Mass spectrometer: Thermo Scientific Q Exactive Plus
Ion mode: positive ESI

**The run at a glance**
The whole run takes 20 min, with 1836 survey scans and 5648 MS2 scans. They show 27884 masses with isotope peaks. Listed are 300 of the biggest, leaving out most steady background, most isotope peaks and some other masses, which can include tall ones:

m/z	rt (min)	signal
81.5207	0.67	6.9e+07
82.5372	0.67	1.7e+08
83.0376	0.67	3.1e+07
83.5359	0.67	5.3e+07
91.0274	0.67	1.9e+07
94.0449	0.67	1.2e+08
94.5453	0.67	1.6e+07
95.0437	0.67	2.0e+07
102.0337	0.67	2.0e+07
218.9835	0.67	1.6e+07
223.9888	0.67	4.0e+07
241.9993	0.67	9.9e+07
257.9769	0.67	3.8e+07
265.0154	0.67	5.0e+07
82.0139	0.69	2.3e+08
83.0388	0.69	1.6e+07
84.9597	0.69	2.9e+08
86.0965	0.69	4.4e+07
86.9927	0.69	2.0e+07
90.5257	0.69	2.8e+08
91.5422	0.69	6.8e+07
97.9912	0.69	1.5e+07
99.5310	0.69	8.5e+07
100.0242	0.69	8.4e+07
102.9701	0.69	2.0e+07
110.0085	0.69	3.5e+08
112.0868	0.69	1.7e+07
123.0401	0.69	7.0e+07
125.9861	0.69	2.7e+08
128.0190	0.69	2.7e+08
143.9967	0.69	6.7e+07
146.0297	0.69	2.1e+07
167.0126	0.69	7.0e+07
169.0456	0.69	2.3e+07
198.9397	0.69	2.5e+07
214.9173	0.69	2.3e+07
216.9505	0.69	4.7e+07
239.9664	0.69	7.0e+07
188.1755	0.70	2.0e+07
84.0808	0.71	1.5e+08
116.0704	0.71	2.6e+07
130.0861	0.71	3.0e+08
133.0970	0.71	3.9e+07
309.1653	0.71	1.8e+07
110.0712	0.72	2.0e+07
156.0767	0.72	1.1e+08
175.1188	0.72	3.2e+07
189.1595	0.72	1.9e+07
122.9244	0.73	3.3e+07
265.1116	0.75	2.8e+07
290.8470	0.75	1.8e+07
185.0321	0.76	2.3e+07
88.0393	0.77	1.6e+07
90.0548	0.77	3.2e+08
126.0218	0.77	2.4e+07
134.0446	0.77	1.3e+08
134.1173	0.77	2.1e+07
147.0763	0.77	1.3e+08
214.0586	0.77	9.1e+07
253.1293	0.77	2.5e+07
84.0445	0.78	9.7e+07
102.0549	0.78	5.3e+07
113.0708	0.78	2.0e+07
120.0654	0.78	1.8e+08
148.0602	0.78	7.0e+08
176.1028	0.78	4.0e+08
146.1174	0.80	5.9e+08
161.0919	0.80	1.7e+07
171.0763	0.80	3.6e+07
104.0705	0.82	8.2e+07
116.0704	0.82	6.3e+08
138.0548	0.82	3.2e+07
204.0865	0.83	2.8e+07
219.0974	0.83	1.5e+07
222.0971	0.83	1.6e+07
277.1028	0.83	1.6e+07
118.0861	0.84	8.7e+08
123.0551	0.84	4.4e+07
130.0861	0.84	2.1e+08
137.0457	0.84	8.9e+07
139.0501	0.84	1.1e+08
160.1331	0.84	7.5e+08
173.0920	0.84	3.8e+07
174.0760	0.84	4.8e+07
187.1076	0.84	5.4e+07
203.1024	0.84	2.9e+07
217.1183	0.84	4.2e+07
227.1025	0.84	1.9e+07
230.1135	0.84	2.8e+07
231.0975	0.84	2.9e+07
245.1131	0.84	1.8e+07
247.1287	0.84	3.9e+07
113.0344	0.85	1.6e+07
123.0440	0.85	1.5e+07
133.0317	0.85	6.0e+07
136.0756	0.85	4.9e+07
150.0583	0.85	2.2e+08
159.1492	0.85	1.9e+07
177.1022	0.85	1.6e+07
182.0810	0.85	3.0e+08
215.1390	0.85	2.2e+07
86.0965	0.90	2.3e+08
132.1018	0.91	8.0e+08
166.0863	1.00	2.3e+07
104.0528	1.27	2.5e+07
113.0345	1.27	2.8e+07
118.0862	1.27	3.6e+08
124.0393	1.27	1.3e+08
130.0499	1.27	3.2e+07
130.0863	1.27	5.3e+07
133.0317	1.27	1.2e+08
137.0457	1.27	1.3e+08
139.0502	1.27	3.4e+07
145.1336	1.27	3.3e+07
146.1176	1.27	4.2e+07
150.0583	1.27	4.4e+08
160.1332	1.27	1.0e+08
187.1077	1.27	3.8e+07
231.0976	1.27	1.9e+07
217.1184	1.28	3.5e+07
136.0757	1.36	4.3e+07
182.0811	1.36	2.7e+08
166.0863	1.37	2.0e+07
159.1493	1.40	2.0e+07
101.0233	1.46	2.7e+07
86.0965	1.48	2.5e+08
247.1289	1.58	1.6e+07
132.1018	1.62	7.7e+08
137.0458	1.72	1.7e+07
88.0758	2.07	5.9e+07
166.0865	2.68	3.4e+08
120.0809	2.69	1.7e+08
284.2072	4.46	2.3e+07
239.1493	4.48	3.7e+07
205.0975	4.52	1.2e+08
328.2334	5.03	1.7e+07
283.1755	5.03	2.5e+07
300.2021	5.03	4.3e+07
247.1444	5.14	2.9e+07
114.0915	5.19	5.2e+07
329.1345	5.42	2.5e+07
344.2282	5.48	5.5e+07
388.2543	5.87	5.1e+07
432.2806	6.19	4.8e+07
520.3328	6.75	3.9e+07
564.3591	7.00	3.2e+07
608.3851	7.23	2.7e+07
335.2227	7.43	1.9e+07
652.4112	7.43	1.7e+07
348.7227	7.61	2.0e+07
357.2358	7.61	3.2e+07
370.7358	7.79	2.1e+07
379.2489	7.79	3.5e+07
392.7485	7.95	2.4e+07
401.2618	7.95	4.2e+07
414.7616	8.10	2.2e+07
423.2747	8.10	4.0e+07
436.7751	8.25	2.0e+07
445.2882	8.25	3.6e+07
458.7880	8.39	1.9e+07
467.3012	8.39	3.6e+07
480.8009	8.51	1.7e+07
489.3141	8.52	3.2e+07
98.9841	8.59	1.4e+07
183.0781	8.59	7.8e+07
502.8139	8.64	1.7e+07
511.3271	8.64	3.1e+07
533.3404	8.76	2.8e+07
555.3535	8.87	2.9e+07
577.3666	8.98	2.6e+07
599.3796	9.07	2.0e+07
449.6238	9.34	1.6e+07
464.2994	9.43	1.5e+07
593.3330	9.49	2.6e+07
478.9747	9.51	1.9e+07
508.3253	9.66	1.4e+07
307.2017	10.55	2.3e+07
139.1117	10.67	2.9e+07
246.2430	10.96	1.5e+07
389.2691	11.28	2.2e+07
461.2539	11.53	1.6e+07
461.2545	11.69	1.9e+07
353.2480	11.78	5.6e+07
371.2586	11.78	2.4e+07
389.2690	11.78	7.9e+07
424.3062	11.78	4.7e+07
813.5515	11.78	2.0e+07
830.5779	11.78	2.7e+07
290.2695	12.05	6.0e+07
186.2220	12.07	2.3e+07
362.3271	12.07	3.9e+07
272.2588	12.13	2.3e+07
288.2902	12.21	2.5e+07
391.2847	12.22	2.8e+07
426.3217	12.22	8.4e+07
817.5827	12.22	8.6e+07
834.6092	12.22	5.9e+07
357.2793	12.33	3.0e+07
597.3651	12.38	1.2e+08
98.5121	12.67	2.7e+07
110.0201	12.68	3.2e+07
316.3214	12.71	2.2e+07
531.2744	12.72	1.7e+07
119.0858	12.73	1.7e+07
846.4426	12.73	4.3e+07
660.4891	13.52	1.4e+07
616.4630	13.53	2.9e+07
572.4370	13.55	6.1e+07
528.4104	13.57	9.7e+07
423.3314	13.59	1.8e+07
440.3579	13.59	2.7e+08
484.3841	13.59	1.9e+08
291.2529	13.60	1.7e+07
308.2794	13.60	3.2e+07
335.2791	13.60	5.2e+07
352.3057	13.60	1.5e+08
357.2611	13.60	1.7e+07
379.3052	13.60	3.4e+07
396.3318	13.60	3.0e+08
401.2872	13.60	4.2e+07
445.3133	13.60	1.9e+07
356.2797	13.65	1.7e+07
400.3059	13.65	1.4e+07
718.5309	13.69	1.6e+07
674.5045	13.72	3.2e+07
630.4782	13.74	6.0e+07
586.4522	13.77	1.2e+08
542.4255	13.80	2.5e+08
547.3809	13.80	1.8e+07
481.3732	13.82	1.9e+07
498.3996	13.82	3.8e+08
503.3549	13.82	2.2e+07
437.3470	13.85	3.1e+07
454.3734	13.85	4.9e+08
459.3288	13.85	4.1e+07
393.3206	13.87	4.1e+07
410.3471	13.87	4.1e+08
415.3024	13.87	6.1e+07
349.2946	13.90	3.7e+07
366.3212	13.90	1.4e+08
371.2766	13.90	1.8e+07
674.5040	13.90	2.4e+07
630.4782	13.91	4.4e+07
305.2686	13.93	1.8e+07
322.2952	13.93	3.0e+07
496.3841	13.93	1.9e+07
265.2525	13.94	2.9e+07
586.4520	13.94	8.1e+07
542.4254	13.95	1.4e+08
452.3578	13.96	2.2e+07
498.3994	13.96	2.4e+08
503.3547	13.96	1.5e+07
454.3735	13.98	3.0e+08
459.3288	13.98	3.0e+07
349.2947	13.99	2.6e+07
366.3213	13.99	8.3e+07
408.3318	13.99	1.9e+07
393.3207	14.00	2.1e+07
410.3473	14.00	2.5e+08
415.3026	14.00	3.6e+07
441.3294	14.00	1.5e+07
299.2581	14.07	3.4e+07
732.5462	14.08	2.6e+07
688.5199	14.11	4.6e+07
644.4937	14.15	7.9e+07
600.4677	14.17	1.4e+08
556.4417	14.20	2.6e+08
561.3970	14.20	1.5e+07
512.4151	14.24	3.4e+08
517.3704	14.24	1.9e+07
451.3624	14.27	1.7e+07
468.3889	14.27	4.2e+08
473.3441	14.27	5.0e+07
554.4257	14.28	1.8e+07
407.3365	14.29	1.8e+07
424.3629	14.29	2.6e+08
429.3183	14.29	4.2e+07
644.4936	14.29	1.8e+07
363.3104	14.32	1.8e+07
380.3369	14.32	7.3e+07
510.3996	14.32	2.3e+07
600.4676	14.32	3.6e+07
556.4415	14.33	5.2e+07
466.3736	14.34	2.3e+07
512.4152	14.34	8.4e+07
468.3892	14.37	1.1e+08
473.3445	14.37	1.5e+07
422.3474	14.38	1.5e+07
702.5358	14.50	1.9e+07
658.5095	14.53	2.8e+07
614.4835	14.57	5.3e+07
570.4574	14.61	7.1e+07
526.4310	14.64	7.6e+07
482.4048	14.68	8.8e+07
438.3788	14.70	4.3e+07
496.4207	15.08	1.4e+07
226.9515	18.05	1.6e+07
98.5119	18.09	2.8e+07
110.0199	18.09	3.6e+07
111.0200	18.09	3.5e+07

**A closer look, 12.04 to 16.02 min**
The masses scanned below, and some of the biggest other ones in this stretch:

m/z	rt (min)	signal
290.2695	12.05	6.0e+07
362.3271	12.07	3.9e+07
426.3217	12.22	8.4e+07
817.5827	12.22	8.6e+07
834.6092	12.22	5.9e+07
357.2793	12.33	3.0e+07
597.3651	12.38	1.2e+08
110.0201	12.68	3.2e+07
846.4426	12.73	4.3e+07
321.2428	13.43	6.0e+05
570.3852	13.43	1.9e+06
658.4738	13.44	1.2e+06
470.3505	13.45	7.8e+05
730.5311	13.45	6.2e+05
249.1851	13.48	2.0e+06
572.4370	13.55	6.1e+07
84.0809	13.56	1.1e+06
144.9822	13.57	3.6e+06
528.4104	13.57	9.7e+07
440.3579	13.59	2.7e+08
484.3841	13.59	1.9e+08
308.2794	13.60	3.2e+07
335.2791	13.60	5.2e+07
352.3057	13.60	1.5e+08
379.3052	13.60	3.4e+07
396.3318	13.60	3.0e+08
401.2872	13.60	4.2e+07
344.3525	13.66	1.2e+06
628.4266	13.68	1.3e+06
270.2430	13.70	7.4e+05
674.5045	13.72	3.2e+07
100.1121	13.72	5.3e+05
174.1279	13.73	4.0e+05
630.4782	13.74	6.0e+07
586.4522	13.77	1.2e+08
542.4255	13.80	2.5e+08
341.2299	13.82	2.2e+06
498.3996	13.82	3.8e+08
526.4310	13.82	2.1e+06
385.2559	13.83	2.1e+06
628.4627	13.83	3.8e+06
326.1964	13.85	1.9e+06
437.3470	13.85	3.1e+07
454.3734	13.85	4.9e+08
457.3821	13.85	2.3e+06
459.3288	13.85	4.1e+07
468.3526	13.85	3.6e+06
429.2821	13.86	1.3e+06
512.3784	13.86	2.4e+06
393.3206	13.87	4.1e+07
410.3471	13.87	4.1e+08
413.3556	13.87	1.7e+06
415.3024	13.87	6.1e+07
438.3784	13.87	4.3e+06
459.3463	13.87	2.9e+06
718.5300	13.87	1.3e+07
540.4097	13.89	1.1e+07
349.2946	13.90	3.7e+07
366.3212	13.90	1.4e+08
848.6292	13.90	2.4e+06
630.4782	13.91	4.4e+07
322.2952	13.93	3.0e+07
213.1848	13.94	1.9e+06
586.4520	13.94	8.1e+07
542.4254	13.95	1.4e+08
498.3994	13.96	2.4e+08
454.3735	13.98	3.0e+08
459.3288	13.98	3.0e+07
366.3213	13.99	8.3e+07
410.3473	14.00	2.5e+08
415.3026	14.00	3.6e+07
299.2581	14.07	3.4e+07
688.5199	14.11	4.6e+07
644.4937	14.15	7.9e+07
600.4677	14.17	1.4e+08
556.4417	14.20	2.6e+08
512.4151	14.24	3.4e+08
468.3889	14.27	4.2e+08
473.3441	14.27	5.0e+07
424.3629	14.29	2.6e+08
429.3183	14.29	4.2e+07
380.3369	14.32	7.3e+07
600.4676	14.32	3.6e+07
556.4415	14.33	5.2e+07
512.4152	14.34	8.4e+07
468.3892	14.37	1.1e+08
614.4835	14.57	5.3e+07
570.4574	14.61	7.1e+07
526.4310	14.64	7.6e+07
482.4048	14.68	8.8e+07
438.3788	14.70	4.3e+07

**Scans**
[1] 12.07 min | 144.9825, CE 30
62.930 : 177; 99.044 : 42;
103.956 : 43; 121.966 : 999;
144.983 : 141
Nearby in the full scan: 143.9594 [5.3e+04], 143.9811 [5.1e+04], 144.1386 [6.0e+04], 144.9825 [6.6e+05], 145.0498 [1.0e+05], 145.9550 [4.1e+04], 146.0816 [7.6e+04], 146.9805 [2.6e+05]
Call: Likely inorganic or metal-containing ion.

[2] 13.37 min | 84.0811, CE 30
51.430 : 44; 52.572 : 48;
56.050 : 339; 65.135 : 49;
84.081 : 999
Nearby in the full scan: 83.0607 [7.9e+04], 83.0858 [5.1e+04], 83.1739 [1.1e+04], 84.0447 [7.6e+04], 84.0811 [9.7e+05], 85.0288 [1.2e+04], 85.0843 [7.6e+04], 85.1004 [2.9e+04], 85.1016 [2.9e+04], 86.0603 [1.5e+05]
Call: Composition C5H10N+; not identified further. This scan alone may not settle the call.
Chance of each structure for C5H9N [M+H]+:
- 1,2,3,6-Tetrahydropyridine, C1=CCNCC1 24%
- 2-ethylidenecyclopropan-1-amine, CC=C1CC1N 4%
- 2-Methylbutyronitrile, CCC(C)C#N 3%
- none of these 69%
Fragment ions:
- 56.050 C3H6N+
- 84.081 C5H10N+ (precursor)

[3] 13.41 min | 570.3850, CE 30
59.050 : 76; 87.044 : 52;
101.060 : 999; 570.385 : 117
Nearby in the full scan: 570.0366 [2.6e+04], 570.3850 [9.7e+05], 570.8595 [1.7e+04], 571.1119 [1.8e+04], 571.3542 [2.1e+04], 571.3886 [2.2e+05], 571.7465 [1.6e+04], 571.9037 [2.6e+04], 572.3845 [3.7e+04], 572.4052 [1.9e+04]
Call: Ion formula probably C27H56NO11+.
Fragment ions:
- 59.050 C3H7O+
- 87.044 C4H7O2+
- 101.060 C5H9O2+
- 570.385 C27H56NO11+ (precursor)

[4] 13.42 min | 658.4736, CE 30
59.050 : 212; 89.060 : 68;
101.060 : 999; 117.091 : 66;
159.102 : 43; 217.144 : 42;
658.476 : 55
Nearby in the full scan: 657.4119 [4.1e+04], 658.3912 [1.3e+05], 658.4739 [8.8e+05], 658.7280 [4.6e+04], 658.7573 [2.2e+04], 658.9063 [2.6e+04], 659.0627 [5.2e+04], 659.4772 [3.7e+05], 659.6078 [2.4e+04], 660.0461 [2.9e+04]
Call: C32H68NO12+; most likely C32H64O12 as [M+NH4]+. No structure assigned.
Chance of each structure for C32H64O12 [M+NH4]+:
- CC(=O)OC(C)COC(C)COC(C)COC(C)COC(C)COC(C)COC(C)COC(C)COC(C)COC(C)CO (in silico) 6%
- CC(=O)OCC(C)OCC(C)OCC(C)OCC(C)OCC(C)OCC(C)OCC(C)OCC(C)OCC(C)OCC(C)O (in silico) 4%
- CCC(=O)OCCOCC(C)OCC(C)OCC(C)OCC(C)OCC(C)OCC(C)OCC(C)OCC(C)OCC(C)O (in silico) 3%
- none of these 87%
Fragment ions:
- 59.050 C3H7O+
- 89.060 C4H9O2+
- 101.060 C5H9O2+
- 117.091 C6H13O2+
- 159.102 C8H15O3+
- 217.144 C11H21O4+
- 658.476 C32H68NO12+ (precursor)

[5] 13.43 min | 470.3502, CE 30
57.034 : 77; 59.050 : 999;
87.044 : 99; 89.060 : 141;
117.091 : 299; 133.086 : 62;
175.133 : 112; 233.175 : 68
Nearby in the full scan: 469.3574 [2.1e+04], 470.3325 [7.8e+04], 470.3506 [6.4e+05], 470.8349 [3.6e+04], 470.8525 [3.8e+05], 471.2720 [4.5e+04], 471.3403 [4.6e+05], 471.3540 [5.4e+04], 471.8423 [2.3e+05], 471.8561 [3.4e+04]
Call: Ion formula probably C23H50NO8+. What was isolated is the M+2 isotope of that ion.

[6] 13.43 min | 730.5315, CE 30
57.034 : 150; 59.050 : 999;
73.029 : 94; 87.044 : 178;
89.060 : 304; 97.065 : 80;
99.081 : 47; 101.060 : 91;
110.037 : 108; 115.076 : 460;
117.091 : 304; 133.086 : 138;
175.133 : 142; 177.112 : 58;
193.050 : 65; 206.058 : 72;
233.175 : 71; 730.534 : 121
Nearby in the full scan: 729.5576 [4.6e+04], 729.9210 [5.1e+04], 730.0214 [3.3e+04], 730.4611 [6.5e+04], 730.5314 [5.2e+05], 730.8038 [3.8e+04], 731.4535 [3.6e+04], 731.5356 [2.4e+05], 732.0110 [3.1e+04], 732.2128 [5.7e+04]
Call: C36H76NO13+; most likely C36H72O13 as [M+NH4]+. No structure assigned.
Chance of each structure for C36H72O13 [M+NH4]+:
- CC(O)COC(C)COC(C)COC(C)COC(C)COC(C)COC(C)COC(C)COC(C)COC(C)COC(C)COCC1CO1 (in silico) 11%
- CC(CO)OCC(C)OCC(C)OCC(C)OCC(C)OCC(C)OCC(C)OCC(C)OCC(C)OCC(C)OCC(C)OCC1CO1 (in silico) 3%
- none of these 86%
Fragment ions:
- 57.034 C3H5O+
- 59.050 C3H7O+
- 73.029 C3H5O2+
- 87.044 C4H7O2+
- 89.060 C4H9O2+
- 97.065 C6H9O+
- 99.081 C6H11O+
- 101.060 C5H9O2+
- 110.037 C6H6O2+•
- 115.076 C6H11O2+
- 117.091 C6H13O2+
- 133.086 C6H13O3+
- 175.133 C9H19O3+
- 177.112 C8H17O4+
- 193.050 C10H9O4+
- 233.175 C12H25O4+
- 730.534 C36H76NO13+ (precursor)

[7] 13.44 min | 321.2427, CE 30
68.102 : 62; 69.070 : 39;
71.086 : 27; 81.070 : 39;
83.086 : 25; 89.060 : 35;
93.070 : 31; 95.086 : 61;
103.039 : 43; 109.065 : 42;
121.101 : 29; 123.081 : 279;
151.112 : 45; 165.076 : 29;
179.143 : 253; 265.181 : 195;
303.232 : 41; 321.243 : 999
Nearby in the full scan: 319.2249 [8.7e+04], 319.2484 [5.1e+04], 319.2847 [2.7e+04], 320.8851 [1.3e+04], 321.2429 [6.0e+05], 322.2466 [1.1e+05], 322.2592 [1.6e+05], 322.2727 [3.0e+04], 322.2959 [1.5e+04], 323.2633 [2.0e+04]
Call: Composition C20H33O3+; not identified further.
Fragment ions:
- 69.070 C5H9+
- 71.086 C5H11+
- 81.070 C6H9+
- 83.086 C6H11+
- 93.070 C7H9+
- 95.086 C7H11+
- 103.039 C4H7O3+
- 109.065 C7H9O+
- 121.101 C9H13+
- 123.081 C8H11O+
- 151.112 C10H15O+
- 179.143 C12H19O+
- 265.181 C16H25O3+
- 303.232 C20H31O2+
- 321.243 C20H33O3+ (precursor)

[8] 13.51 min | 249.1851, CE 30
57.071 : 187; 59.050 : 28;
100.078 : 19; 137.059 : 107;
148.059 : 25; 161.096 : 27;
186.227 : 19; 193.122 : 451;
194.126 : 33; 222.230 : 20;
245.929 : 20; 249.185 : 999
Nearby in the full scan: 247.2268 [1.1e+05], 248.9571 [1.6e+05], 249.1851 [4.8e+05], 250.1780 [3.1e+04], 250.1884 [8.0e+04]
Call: [M+H]+ of C16H24O2, probably 3',5'-Bis(tert-butyl)-4'-hydroxyacetophenone, CC(=O)c1cc(C(C)(C)C)c(O)c(C(C)(C)C)c1.
Chance of each structure for C16H24O2 [M+H]+:
- 3',5'-Bis(tert-butyl)-4'-hydroxyacetophenone, CC(=O)c1cc(C(C)(C)C)c(O)c(C(C)(C)C)c1 75%
- 1-(3,5-ditert-butyl-2-hydroxyphenyl)ethanone, CC(=O)c1cc(C(C)(C)C)cc(C(C)(C)C)c1O 3%
- 7-tert-butyl-2,2,8-trimethyl-3,4-dihydrochromen-6-ol, Cc1c2c(cc(O)c1C(C)(C)C)CCC(C)(C)O2 3%
- none of these 19%
Fragment ions:
- 57.071 C4H9+
- 59.050 C3H7O+
- 137.059 C8H9O2+
- 161.096 C11H13O+
- 193.122 C12H17O2+
- 249.185 C16H25O2+ (precursor)

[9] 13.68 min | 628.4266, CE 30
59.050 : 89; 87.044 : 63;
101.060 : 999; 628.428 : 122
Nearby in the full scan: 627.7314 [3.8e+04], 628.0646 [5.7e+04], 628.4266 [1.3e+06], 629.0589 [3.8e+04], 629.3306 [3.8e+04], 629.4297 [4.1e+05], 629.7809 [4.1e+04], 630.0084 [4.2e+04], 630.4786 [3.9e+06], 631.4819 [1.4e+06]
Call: Formula C30H58O12 ([M+NH4]+), rings plus double bonds: 2. No structure assigned.
Fragment ions:
- 59.050 C3H7O+
- 87.044 C4H7O2+
- 101.060 C5H9O2+
- 628.428 C30H62NO12+ (precursor)

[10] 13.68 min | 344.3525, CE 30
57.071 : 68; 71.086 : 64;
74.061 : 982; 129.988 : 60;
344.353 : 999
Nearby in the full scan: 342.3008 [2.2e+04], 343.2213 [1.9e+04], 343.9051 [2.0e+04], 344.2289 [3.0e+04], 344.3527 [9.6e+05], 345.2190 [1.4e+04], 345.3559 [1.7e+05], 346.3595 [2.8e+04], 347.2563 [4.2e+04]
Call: C21H46NO2+; most likely C21H45NO2 as [M+H]+. No structure assigned.
Chance of each structure for C21H45NO2 [M+H]+:
- 1-amino-3-octadecoxypropan-2-ol, CCCCCCCCCCCCCCCCCCOCC(O)CN 10%
- 2-amino-3-octadecoxypropan-1-ol, CCCCCCCCCCCCCCCCCCOCC(N)CO 4%
- none of these 86%
Fragment ions:
- 57.071 C4H9+
- 71.086 C5H11+
- 74.061 C3H8NO+
- 344.353 C21H46NO2+ (precursor)

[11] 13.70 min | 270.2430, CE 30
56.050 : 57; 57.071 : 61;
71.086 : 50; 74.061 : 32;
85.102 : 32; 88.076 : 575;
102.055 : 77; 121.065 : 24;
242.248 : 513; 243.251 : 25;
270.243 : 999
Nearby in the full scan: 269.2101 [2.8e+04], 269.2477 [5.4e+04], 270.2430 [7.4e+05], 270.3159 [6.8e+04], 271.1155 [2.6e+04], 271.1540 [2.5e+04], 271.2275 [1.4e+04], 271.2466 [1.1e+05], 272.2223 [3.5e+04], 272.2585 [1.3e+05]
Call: C16H32NO2+; most likely C16H31NO2 as [M+H]+. No structure assigned.
Fragment ions:
- 56.050 C3H6N+
- 57.071 C4H9+
- 71.086 C5H11+
- 74.061 C3H8NO+
- 85.102 C6H13+
- 88.076 C4H10NO+
- 102.055 C4H8NO2+
- 121.065 C8H9O+
- 242.248 C15H32NO+
- 270.243 C16H32NO2+ (precursor)

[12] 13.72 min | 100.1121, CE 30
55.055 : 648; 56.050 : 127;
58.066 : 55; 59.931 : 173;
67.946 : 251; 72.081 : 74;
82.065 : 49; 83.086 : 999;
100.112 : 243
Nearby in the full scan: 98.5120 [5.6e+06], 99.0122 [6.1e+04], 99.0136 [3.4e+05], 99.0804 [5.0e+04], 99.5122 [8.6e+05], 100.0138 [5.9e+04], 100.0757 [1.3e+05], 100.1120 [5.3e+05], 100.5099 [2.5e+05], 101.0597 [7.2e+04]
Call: C6H14N+; most likely C6H13N as [M+H]+. No structure assigned. The spectrum may be mixed.
Chance of each structure for C6H13N [M+H]+:
- Cyclohexylamine, NC1CCCCC1 12%
- 2,2,3,3-tetramethylaziridine, CC1(C)NC1(C)C 4%
- none of these 84%
Fragment ions:
- 55.055 C4H7+
- 56.050 C3H6N+
- 58.066 C3H8N+
- 72.081 C4H10N+
- 83.086 C6H11+
- 100.112 C6H14N+ (precursor)

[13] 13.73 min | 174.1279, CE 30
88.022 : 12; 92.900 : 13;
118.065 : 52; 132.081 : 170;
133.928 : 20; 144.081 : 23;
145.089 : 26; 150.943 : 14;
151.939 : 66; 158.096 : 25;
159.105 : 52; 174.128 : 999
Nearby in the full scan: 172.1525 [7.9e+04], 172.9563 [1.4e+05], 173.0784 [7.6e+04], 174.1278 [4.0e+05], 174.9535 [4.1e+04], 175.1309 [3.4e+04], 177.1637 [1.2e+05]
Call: [M+H]+ of C12H15N; a weak lead is 2,2,4-Trimethyl-1,2-dihydroquinoline, CC1=CC(C)(C)Nc2ccccc21 or something close to it. Likely class: Quinolines and derivatives.
Chance of each structure for C12H15N [M+H]+:
- 2,2,4-Trimethyl-1,2-dihydroquinoline, CC1=CC(C)(C)Nc2ccccc21 41%
- none of these 59%
Fragment ions:
- 118.065 C8H8N+
- 132.081 C9H10N+
- 144.081 C10H10N+
- 145.089 C10H11N+•
- 158.096 C11H12N+
- 159.105 C11H13N+•
- 174.128 C12H16N+ (precursor)

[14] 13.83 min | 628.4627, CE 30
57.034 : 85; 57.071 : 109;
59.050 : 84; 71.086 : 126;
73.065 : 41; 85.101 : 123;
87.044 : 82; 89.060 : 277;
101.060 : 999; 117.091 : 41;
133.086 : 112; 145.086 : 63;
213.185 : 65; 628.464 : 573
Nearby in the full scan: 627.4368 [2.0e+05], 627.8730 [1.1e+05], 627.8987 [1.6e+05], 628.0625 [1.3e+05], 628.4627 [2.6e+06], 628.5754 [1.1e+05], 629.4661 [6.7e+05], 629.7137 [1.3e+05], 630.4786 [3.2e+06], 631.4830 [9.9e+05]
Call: C31H66NO11+; most likely C31H62O11 as [M+NH4]+. No structure assigned.
Chance of each structure for C31H62O11 [M+NH4]+:
- CCCCCCCCCCOCCOCCOCCOCCOCCOCCOCCOCCOCCOCC(C)=O (in silico) 7%
- CCCCCCCCCCOCCOCCOCCOCCOCCOCCOCCOCCOCCC(=O)OCC 5%
- none of these 88%
Fragment ions:
- 57.034 C3H5O+
- 57.071 C4H9+
- 59.050 C3H7O+
- 71.086 C5H11+
- 73.065 C4H9O+
- 85.101 C6H13+
- 87.044 C4H7O2+
- 89.060 C4H9O2+
- 101.060 C5H9O2+
- 117.091 C6H13O2+
- 133.086 C6H13O3+
- 145.086 C7H13O3+
- 213.185 C13H25O2+
- 628.464 C31H66NO11+ (precursor)

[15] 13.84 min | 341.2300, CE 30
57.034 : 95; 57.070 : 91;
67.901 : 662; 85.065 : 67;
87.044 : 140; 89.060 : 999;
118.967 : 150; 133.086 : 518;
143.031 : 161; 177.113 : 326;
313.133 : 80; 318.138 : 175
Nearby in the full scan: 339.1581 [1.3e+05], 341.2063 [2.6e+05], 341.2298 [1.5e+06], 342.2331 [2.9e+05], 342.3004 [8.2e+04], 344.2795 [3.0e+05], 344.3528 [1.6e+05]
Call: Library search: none. No formula scored well. Small ions: 133.086 C6H13O3+, 89.060 C4H9O2+, 87.044 C4H7O2+, 85.065 C5H9O+, 57.070 C4H9+, 57.034 C3H5O+. Often a marker: 133.086 (polyethylene glycol unit), 89.060 (polyethylene glycol unit); isomers are possible.

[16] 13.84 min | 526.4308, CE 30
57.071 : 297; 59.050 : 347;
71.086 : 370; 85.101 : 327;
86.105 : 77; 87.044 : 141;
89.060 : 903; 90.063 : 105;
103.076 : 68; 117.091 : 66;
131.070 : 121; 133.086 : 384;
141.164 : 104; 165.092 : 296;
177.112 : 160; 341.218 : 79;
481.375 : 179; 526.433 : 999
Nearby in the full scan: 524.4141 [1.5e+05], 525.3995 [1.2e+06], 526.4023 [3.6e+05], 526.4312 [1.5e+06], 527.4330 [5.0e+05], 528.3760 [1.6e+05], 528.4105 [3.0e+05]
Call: Ion formula probably C27H60NO8+.
Chance of each structure for C27H56O8 [M+NH4]+:
- CCCCCCCCCCCCCOCCOCCOCCOCCOCCOCCOCCO 35%
- none of these 65%
Fragment ions:
- 57.071 C4H9+
- 59.050 C3H7O+
- 71.086 C5H11+
- 85.101 C6H13+
- 87.044 C4H7O2+
- 103.076 C5H11O2+
- 117.091 C6H13O2+
- 131.070 C6H11O3+
- 141.164 C10H21+
- 165.092 C10H13O2+
- 341.218 C15H33O8+
- 481.375 C25H53O8+
- 526.433 C27H60NO8+ (precursor)

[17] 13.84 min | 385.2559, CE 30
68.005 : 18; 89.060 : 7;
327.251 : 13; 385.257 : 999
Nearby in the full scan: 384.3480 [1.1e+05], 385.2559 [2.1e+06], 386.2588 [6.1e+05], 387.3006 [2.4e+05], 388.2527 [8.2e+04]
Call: C19H38NaO6+; most likely C19H38O6 as [M+Na]+. No structure assigned. This scan alone may not settle the call.
Chance of each structure for C19H38O6 [M+Na]+:
- 2-[2-[2-(2-undecoxyethoxy)ethoxy]ethoxy]acetic acid, CCCCCCCCCCCOCCOCCOCCOCC(=O)O 14%
- none of these 86%
Fragment ions:
- 89.060 C4H9O2+
- 327.251 C17H36NaO4+
- 385.257 C19H38NaO6+ (precursor)

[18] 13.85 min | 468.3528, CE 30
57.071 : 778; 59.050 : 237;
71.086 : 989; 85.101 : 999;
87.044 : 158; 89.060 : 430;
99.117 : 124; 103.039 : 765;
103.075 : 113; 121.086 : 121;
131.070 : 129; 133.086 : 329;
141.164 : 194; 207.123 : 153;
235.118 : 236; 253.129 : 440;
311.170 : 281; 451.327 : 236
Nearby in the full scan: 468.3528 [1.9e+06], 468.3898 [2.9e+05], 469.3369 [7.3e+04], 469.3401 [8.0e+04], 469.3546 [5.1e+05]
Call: [M+NH4]+ of C23H46O8; a weak lead is CCCCCCCCCCCOCCOCCOCCOCCOCCOCC(=O)O or something close to it.
Fragment ions:
- 57.071 C4H9+
- 59.050 C3H7O+
- 71.086 C5H11+
- 85.101 C6H13+
- 87.044 C4H7O2+
- 89.060 C4H9O2+
- 99.117 C7H15+
- 103.039 C4H7O3+
- 103.075 C5H11O2+
- 121.086 C5H13O3+
- 131.070 C6H11O3+
- 133.086 C6H13O3+
- 141.164 C10H21+
- 207.123 C9H19O5+
- 235.118 C10H19O6+
- 253.129 C10H21O7+
- 311.170 C13H27O8+
- 451.327 C23H47O8+

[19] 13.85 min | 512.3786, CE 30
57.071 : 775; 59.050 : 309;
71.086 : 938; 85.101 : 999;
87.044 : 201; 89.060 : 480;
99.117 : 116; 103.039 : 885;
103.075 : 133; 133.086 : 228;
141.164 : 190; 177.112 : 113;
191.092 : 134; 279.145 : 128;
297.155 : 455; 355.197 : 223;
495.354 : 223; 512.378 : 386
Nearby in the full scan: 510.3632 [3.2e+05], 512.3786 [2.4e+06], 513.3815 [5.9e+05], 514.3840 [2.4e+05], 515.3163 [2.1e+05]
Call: Ion formula probably C25H54NO9+.
Fragment ions:
- 57.071 C4H9+
- 59.050 C3H7O+
- 71.086 C5H11+
- 85.101 C6H13+
- 87.044 C4H7O2+
- 89.060 C4H9O2+
- 99.117 C7H15+
- 103.039 C4H7O3+
- 103.075 C5H11O2+
- 133.086 C6H13O3+
- 141.164 C10H21+
- 177.112 C8H17O4+
- 191.092 C8H15O5+
- 279.145 C12H23O7+
- 297.155 C12H25O8+
- 355.197 C15H31O9+
- 495.354 C25H51O9+
- 512.378 C25H54NO9+ (precursor)

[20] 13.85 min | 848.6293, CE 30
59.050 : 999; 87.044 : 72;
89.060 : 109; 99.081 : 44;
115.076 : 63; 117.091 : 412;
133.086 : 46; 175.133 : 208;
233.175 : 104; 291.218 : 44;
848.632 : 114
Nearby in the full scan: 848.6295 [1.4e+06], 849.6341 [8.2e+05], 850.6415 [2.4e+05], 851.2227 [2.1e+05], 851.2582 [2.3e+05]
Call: [M+NH4]+ of C42H86O15, probably CC(O)COC(C)COC(C)COC(C)COC(C)COC(C)COC(C)COC(C)COC(C)COC(C)COC(C)COC(C)COC(C)COC(C)CO. Likely class: Organooxygen compounds.
Chance of each structure for C42H86O15 [M+NH4]+:
- CC(O)COC(C)COC(C)COC(C)COC(C)COC(C)COC(C)COC(C)COC(C)COC(C)COC(C)COC(C)COC(C)COC(C)CO 76%
- none of these 24%
Fragment ions:
- 59.050 C3H7O+
- 87.044 C4H7O2+
- 89.060 C4H9O2+
- 99.081 C6H11O+
- 115.076 C6H11O2+
- 117.091 C6H13O2+
- 133.086 C6H13O3+
- 175.133 C9H19O3+
- 233.175 C12H25O4+
- 291.218 C15H31O5+
- 848.632 C42H90NO15+ (precursor)

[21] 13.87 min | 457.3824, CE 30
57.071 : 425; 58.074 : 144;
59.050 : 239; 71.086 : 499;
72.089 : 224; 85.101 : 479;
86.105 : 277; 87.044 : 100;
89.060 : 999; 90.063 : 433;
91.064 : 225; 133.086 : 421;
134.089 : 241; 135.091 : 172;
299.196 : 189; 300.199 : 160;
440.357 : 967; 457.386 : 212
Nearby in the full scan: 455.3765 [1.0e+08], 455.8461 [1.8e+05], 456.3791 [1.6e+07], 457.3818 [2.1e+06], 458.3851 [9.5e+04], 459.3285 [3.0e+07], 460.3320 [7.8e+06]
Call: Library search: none. No formula scored well. Losses from the precursor: NH3 to 440.357. Small ions: 133.086 C6H13O3+, 89.060 C4H9O2+, 87.044 C4H7O2+, 85.101 C6H13+, 71.086 C5H11+, 59.050 C3H7O+, 57.071 C4H9+. Often a marker: 133.086 (polyethylene glycol unit), 89.060 (polyethylene glycol unit); isomers are possible.

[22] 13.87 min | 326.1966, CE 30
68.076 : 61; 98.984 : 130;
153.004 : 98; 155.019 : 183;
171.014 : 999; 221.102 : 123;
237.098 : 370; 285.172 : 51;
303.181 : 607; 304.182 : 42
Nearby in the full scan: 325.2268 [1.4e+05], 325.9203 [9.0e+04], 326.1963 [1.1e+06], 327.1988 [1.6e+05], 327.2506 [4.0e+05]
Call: Ion formula probably C17H28NO5+. This spectrum alone may not be enough to confirm it. Much of the strong signal is not assigned to this ion.

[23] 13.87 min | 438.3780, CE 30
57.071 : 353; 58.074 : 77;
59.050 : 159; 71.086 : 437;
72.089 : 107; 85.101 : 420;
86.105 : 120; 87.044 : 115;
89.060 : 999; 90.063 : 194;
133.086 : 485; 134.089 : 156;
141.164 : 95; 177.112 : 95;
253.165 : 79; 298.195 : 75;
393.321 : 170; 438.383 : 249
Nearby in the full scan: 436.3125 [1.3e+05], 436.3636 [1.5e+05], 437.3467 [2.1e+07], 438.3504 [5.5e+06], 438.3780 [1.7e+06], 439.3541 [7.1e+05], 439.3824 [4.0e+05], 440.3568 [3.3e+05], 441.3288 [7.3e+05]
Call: Ion formula probably C23H52NO6+. This scan alone may not settle the call. The spectrum may be mixed.
Chance of each structure for C23H48O6 [M+NH4]+:
- 2-[2-[2-[2-(2-tridecoxyethoxy)ethoxy]ethoxy]ethoxy]ethanol, CCCCCCCCCCCCCOCCOCCOCCOCCOCCO 25%
- CCCCCCCCC(CCCC)OCCOCCOCCOCCOCCO 3%
- none of these 72%
Fragment ions:
- 57.071 C4H9+
- 59.050 C3H7O+
- 71.086 C5H11+
- 85.101 C6H13+
- 87.044 C4H7O2+
- 141.164 C10H21+
- 253.165 C11H25O6+
- 393.321 C21H45O6+
- 438.383 C23H52NO6+ (precursor)

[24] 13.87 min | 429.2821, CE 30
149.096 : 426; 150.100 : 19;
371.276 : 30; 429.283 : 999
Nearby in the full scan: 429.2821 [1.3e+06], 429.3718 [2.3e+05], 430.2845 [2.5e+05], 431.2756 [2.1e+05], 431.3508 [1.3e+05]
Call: C21H42NaO7+; most likely C21H42O7 as [M+Na]+. No structure assigned. This scan alone may not settle the call.
Chance of each structure for C21H42O7 [M+Na]+:
- CCCCCCCCCCCOCCOCCOCCOCCOCC(=O)O 36%
- none of these 64%
Fragment ions:
- 149.096 C10H13O+
- 371.276 C19H40NaO5+
- 429.283 C21H42NaO7+ (precursor)

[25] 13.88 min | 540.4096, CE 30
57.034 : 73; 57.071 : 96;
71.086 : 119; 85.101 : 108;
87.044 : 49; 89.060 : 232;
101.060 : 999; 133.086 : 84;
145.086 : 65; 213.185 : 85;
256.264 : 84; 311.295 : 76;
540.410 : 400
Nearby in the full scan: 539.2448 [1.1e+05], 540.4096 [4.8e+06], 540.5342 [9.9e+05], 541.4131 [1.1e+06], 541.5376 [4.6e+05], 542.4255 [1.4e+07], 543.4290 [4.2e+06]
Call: Ion formula probably C27H58NO9+.
Chance of each structure for C27H54O9 [M+NH4]+:
- CCCCCCCCCCOCCOCCOCCOCCOCCOCCOCCOCC(C)=O 39%
- none of these 61%
Fragment ions:
- 57.034 C3H5O+
- 57.071 C4H9+
- 71.086 C5H11+
- 85.101 C6H13+
- 87.044 C4H7O2+
- 89.060 C4H9O2+
- 101.060 C5H9O2+
- 133.086 C6H13O3+
- 145.086 C7H13O3+
- 213.185 C13H25O2+
- 256.264 C16H34NO+
- 540.410 C27H58NO9+ (precursor)

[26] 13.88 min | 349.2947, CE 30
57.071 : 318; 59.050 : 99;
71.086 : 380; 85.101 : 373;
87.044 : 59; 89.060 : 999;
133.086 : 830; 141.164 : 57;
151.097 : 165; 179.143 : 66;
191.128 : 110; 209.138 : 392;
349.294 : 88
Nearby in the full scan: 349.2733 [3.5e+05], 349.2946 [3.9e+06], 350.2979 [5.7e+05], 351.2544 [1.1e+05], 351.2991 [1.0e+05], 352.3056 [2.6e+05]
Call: C19H41O5+; most likely C19H40O5 as [M+H]+. No structure assigned. Likely class: Organooxygen compounds.
Chance of each structure for C19H40O5 [M+H]+:
- CCCCCCCCCCOCC(C)OCCOCCOCCO (in silico) 7%
- CCCCCCCCCCOCCCOCCOCCOCCO (in silico) 5%
- none of these 88%
Fragment ions:
- 57.071 C4H9+
- 59.050 C3H7O+
- 71.086 C5H11+
- 85.101 C6H13+
- 87.044 C4H7O2+
- 141.164 C10H21+
- 151.097 C6H15O4+
- 179.143 C12H19O+
- 191.128 C9H19O4+
- 209.138 C9H21O5+
- 349.294 C19H41O5+ (precursor)

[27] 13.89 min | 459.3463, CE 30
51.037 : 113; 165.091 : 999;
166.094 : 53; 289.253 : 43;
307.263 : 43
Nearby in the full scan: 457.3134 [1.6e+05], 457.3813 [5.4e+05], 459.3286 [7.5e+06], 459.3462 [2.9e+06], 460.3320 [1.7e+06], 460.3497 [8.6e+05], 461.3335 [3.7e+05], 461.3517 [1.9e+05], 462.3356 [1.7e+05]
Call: C29H47O4+; most likely C29H46O4 as [M+H]+. No structure assigned. The spectrum may be mixed.
Fragment ions:
- 165.091 C10H13O2+
- 289.253 C20H33O+
- 307.263 C20H35O2+

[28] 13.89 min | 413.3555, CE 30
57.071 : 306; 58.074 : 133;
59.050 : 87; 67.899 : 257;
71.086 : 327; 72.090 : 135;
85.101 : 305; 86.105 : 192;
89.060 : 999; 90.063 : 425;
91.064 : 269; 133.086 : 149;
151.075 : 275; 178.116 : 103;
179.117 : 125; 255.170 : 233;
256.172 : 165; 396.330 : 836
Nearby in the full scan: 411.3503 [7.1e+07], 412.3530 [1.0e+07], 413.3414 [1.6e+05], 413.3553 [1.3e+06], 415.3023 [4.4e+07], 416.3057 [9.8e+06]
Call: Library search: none. No formula scored well. Losses from the precursor: NH3 to 396.330. Small ions: 133.086 C6H13O3+, 89.060 C4H9O2+, 85.101 C6H13+, 71.086 C5H11+, 59.050 C3H7O+, 57.071 C4H9+. Often a marker: 89.060 (polyethylene glycol unit); isomers are possible.

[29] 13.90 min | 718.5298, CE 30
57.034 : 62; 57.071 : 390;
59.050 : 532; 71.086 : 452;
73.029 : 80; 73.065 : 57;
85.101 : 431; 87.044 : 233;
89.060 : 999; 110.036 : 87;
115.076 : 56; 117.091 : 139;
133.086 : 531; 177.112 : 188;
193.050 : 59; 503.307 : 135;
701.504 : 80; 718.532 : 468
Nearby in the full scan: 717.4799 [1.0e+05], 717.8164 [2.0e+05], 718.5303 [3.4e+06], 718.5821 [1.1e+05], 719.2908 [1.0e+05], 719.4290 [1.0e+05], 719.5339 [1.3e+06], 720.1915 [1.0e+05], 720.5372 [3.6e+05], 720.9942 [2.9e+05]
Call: Ion formula probably C35H76NO13+.
Fragment ions:
- 57.034 C3H5O+
- 57.071 C4H9+
- 59.050 C3H7O+
- 71.086 C5H11+
- 73.029 C3H5O2+
- 73.065 C4H9O+
- 85.101 C6H13+
- 87.044 C4H7O2+
- 89.060 C4H9O2+
- 115.076 C6H11O2+
- 117.091 C6H13O2+
- 133.086 C6H13O3+
- 177.112 C8H17O4+
- 193.050 C10H9O4+
- 503.307 C22H47O12+
- 701.504 C35H73O13+
- 718.532 C35H76NO13+ (precursor)

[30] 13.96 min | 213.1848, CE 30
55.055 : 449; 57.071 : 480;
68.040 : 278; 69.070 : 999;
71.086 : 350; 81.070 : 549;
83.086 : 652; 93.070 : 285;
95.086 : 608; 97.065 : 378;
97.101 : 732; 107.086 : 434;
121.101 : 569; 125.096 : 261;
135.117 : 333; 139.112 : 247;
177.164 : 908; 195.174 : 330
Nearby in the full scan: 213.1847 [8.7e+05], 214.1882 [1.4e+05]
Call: Composition C13H25O2+; not identified further.
Chance of each structure:
- 13-Hydroxytridecanoic acid, O=C(O)CCCCCCCCCCCCO as [M+H-H2O]+ 4%
- delta-Tridecalactone, CCCCCCCCC1CCCC(=O)O1 as [M+H]+ 4%
- 8-hydroxytridecanoic acid, CCCCCC(O)CCCCCCC(=O)O as [M+H-H2O]+ 3%
- none of these 89%
Fragment ions:
- 55.055 C4H7+
- 57.071 C4H9+
- 69.070 C5H9+
- 71.086 C5H11+
- 81.070 C6H9+
- 83.086 C6H11+
- 93.070 C7H9+
- 95.086 C7H11+
- 97.065 C6H9O+
- 97.101 C7H13+
- 107.086 C8H11+
- 125.096 C8H13O+
- 135.117 C10H15+
- 139.112 C9H15O+
- 177.164 C13H21+
- 195.174 C13H23O+

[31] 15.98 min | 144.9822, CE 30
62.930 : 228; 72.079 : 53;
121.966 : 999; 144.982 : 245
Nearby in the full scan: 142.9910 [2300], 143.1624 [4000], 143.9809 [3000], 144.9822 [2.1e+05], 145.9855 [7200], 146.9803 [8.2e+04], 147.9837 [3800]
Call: Likely inorganic or metal-containing ion. This scan alone may not settle the call.

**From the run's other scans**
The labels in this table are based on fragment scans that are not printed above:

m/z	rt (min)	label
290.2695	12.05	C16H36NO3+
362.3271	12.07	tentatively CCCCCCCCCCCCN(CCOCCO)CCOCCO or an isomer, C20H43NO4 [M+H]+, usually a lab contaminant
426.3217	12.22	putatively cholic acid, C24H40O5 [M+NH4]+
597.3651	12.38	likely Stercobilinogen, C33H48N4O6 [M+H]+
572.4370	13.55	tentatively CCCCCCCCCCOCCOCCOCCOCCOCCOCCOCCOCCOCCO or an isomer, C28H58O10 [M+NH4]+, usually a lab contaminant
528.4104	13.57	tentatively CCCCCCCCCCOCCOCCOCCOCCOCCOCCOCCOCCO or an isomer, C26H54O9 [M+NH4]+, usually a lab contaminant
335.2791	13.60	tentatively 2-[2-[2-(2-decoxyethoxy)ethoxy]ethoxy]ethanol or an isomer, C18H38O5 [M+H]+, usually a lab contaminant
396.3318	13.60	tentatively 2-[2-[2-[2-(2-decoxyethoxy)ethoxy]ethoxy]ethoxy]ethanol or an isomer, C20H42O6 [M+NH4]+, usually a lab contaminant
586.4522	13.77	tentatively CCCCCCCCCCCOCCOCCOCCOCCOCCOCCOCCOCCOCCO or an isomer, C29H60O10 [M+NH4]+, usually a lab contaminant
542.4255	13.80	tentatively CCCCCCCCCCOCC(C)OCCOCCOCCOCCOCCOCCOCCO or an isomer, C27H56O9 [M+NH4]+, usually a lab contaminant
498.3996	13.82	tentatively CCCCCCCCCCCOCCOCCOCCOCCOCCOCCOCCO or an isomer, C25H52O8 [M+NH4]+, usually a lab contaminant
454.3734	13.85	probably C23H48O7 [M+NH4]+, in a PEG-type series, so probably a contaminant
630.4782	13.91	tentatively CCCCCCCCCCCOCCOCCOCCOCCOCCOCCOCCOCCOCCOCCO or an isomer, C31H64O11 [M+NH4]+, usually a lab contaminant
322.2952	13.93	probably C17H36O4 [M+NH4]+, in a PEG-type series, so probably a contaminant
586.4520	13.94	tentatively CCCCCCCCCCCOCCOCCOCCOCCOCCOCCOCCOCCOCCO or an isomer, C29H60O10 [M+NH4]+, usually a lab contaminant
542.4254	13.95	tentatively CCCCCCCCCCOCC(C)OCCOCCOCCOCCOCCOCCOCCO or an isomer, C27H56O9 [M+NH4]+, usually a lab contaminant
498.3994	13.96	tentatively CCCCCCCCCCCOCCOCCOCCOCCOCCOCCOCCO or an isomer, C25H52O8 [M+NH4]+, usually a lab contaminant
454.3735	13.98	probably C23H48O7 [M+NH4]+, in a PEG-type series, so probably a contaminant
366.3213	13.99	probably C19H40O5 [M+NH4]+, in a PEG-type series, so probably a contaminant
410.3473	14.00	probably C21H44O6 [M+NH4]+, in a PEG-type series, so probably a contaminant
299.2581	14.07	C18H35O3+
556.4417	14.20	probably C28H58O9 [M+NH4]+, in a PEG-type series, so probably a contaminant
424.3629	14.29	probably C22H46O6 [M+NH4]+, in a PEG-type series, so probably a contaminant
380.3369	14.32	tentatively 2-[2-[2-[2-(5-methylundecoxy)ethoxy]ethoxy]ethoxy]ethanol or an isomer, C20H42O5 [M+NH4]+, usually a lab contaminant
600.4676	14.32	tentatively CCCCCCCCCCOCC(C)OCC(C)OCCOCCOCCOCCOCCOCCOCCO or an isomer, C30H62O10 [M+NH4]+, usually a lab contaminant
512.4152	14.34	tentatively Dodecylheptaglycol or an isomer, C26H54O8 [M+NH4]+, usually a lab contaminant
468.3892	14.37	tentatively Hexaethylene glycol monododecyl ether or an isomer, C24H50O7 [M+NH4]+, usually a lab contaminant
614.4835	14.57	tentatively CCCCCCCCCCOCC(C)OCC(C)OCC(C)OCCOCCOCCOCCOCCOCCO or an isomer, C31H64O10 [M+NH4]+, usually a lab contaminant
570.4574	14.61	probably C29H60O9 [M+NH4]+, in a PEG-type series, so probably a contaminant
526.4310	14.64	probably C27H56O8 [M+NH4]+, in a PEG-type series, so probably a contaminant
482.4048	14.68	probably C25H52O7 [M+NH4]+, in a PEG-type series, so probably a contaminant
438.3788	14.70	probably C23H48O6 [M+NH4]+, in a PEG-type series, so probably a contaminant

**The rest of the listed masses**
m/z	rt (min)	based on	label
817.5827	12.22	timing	probably [2M+H]+ of the molecule that gives 426.3217 (putatively cholic acid)
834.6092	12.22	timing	probably [2M+NH4]+ of the molecule that gives 426.3217 (putatively cholic acid)
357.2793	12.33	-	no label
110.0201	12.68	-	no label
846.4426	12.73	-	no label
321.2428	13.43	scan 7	C20H33O3+
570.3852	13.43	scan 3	tentatively C27H56NO11+
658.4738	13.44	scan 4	probably C32H64O12 [M+NH4]+
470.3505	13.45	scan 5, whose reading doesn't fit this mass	no label
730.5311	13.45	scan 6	probably C36H72O13 [M+NH4]+
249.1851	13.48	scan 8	likely 3',5'-Bis(tert-butyl)-4'-hydroxyacetophenone, C16H24O2 [M+H]+, usually a lab contaminant
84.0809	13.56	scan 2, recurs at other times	probably C5H10N+ (perhaps background, or a peak's tail)
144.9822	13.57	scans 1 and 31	probably an inorganic or metal-containing ion
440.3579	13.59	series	likely a PEG-type polymer or detergent, in a series with steps of C2H4O
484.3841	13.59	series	likely a PEG-type polymer or detergent, in a series with steps of C2H4O
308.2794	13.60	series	likely a PEG-type polymer or detergent, in a series with steps of C2H4O
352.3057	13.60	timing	probably [M+NH4]+ of the molecule that gives 335.2791 (C18H38O5), usually a lab contaminant
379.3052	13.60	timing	probably [M+H]+ of the molecule that gives 396.3318 (C20H42O6), usually a lab contaminant
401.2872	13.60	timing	probably [M+Na]+ of the molecule that gives 396.3318 (C20H42O6), usually a lab contaminant
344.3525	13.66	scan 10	probably C21H45NO2 [M+H]+
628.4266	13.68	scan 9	probably C30H58O12 [M+NH4]+
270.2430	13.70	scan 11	probably C16H31NO2 [M+H]+
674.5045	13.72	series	likely a PEG-type polymer or detergent, in a series with steps of C2H4O
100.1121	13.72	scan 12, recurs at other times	probably C6H13N [M+H]+ (the spectrum may be mixed) (perhaps background, or a peak's tail)
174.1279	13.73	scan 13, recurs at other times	tentatively 2,2,4-Trimethyl-1,2-dihydroquinoline or an isomer, C12H15N [M+H]+, usually a lab contaminant (perhaps background, or a peak's tail)
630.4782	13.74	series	likely a PEG-type polymer or detergent, in a series with steps of C2H4O
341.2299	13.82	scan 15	no label
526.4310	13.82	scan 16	tentatively C27H60NO8+, in a PEG-type series, so probably a contaminant
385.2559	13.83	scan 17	probably C19H38O6 [M+Na]+
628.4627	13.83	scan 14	probably C31H62O11 [M+NH4]+, in a PEG-type series, so probably a contaminant
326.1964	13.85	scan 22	tentatively C17H28NO5+ (the spectrum may be mixed)
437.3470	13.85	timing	probably [M+H]+ of the molecule that gives 454.3734 (C23H48O7), in a PEG-type series, so probably a contaminant
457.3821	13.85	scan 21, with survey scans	probably an isotope peak of 454.3734
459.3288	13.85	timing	probably [M+Na]+ of the molecule that gives 454.3734 (C23H48O7), in a PEG-type series, so probably a contaminant
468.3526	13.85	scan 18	tentatively CCCCCCCCCCCOCCOCCOCCOCCOCCOCC(=O)O or an isomer, C23H46O8 [M+NH4]+, usually a lab contaminant
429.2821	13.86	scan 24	probably C21H42O7 [M+Na]+
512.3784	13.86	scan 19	tentatively C25H54NO9+, in a PEG-type series, so probably a contaminant
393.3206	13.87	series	likely a PEG-type polymer or detergent, in a series with steps of C2H4O
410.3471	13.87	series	likely a PEG-type polymer or detergent, in a series with steps of C2H4O
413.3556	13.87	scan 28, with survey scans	probably an isotope peak of 410.3471
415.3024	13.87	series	likely a PEG-type polymer or detergent, in a series with steps of C2H4O
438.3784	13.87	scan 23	tentatively C23H52NO6+ (the spectrum may be mixed), in a PEG-type series, so probably a contaminant
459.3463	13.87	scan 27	probably C29H46O4 [M+H]+ (the spectrum may be mixed)
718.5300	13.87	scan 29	tentatively C35H76NO13+, in a PEG-type series, so probably a contaminant
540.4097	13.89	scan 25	tentatively C27H58NO9+, in a PEG-type series, so probably a contaminant
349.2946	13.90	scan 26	probably C19H40O5 [M+H]+, in a PEG-type series, so probably a contaminant
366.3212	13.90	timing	probably [M+NH4]+ of the molecule that gives 349.2946 (C19H40O5), in a PEG-type series, so probably a contaminant
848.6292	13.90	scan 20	likely CC(O)COC(C)COC(C)COC(C)COC(C)COC(C)COC(C)COC(C)COC(C)COC(C)COC(C)COC(C)COC(C)COC(C)CO, C42H86O15 [M+NH4]+, usually a lab contaminant
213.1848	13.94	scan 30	C13H25O2+
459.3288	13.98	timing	probably [M+Na]+ of the molecule that gives 454.3735 (C23H48O7), in a PEG-type series, so probably a contaminant
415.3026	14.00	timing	probably [M+Na]+ of the molecule that gives 410.3473 (C21H44O6), in a PEG-type series, so probably a contaminant
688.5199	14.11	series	likely a PEG-type polymer or detergent, in a series with steps of C2H4O
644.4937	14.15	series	likely a PEG-type polymer or detergent, in a series with steps of C2H4O
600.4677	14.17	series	likely a PEG-type polymer or detergent, in a series with steps of C2H4O
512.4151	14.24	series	likely a PEG-type polymer or detergent, in a series with steps of C2H4O
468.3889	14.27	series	likely a PEG-type polymer or detergent, in a series with steps of C2H4O
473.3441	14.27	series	likely a PEG-type polymer or detergent, in a series with steps of C2H4O
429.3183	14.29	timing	probably [M+Na]+ of the molecule that gives 424.3629 (C22H46O6), in a PEG-type series, so probably a contaminant
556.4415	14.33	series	likely a PEG-type polymer or detergent, in a series with steps of C2H4O

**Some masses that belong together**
- At 12.22 min, 3 masses probably come from one molecule, putatively cholic acid (C24H40O5): 426.3217 [M+NH4]+, 817.5827 [2M+H]+ and 834.6092 [2M+NH4]+.
- At 13.60 min, 3 masses probably come from one molecule, tentatively 2-[2-[2-[2-(2-decoxyethoxy)ethoxy]ethoxy]ethoxy]ethanol or an isomer (C20H42O6), usually a lab contaminant: 396.3318 [M+NH4]+, 379.3052 [M+H]+ and 401.2872 [M+Na]+.
- At 13.60 min, 2 masses probably come from one molecule, tentatively 2-[2-[2-(2-decoxyethoxy)ethoxy]ethoxy]ethanol or an isomer (C18H38O5), usually a lab contaminant: 335.2791 [M+H]+ and 352.3057 [M+NH4]+.
- At 13.85 min, 3 masses probably come from one molecule, C23H48O7, in a PEG-type series, so probably a contaminant: 454.3734 [M+NH4]+, 437.3470 [M+H]+ and 459.3288 [M+Na]+.
- At 13.90 min, 2 masses probably come from one molecule, C19H40O5, in a PEG-type series, so probably a contaminant: 349.2946 [M+H]+ and 366.3212 [M+NH4]+.
- At 13.98 min, 2 masses probably come from one molecule, C23H48O7, in a PEG-type series, so probably a contaminant: 454.3735 [M+NH4]+ and 459.3288 [M+Na]+.
- At 14.00 min, 2 masses probably come from one molecule, C21H44O6, in a PEG-type series, so probably a contaminant: 410.3473 [M+NH4]+ and 415.3026 [M+Na]+.
- At 14.29 min, 2 masses probably come from one molecule, C22H46O6, in a PEG-type series, so probably a contaminant: 424.3629 [M+NH4]+ and 429.3183 [M+Na]+.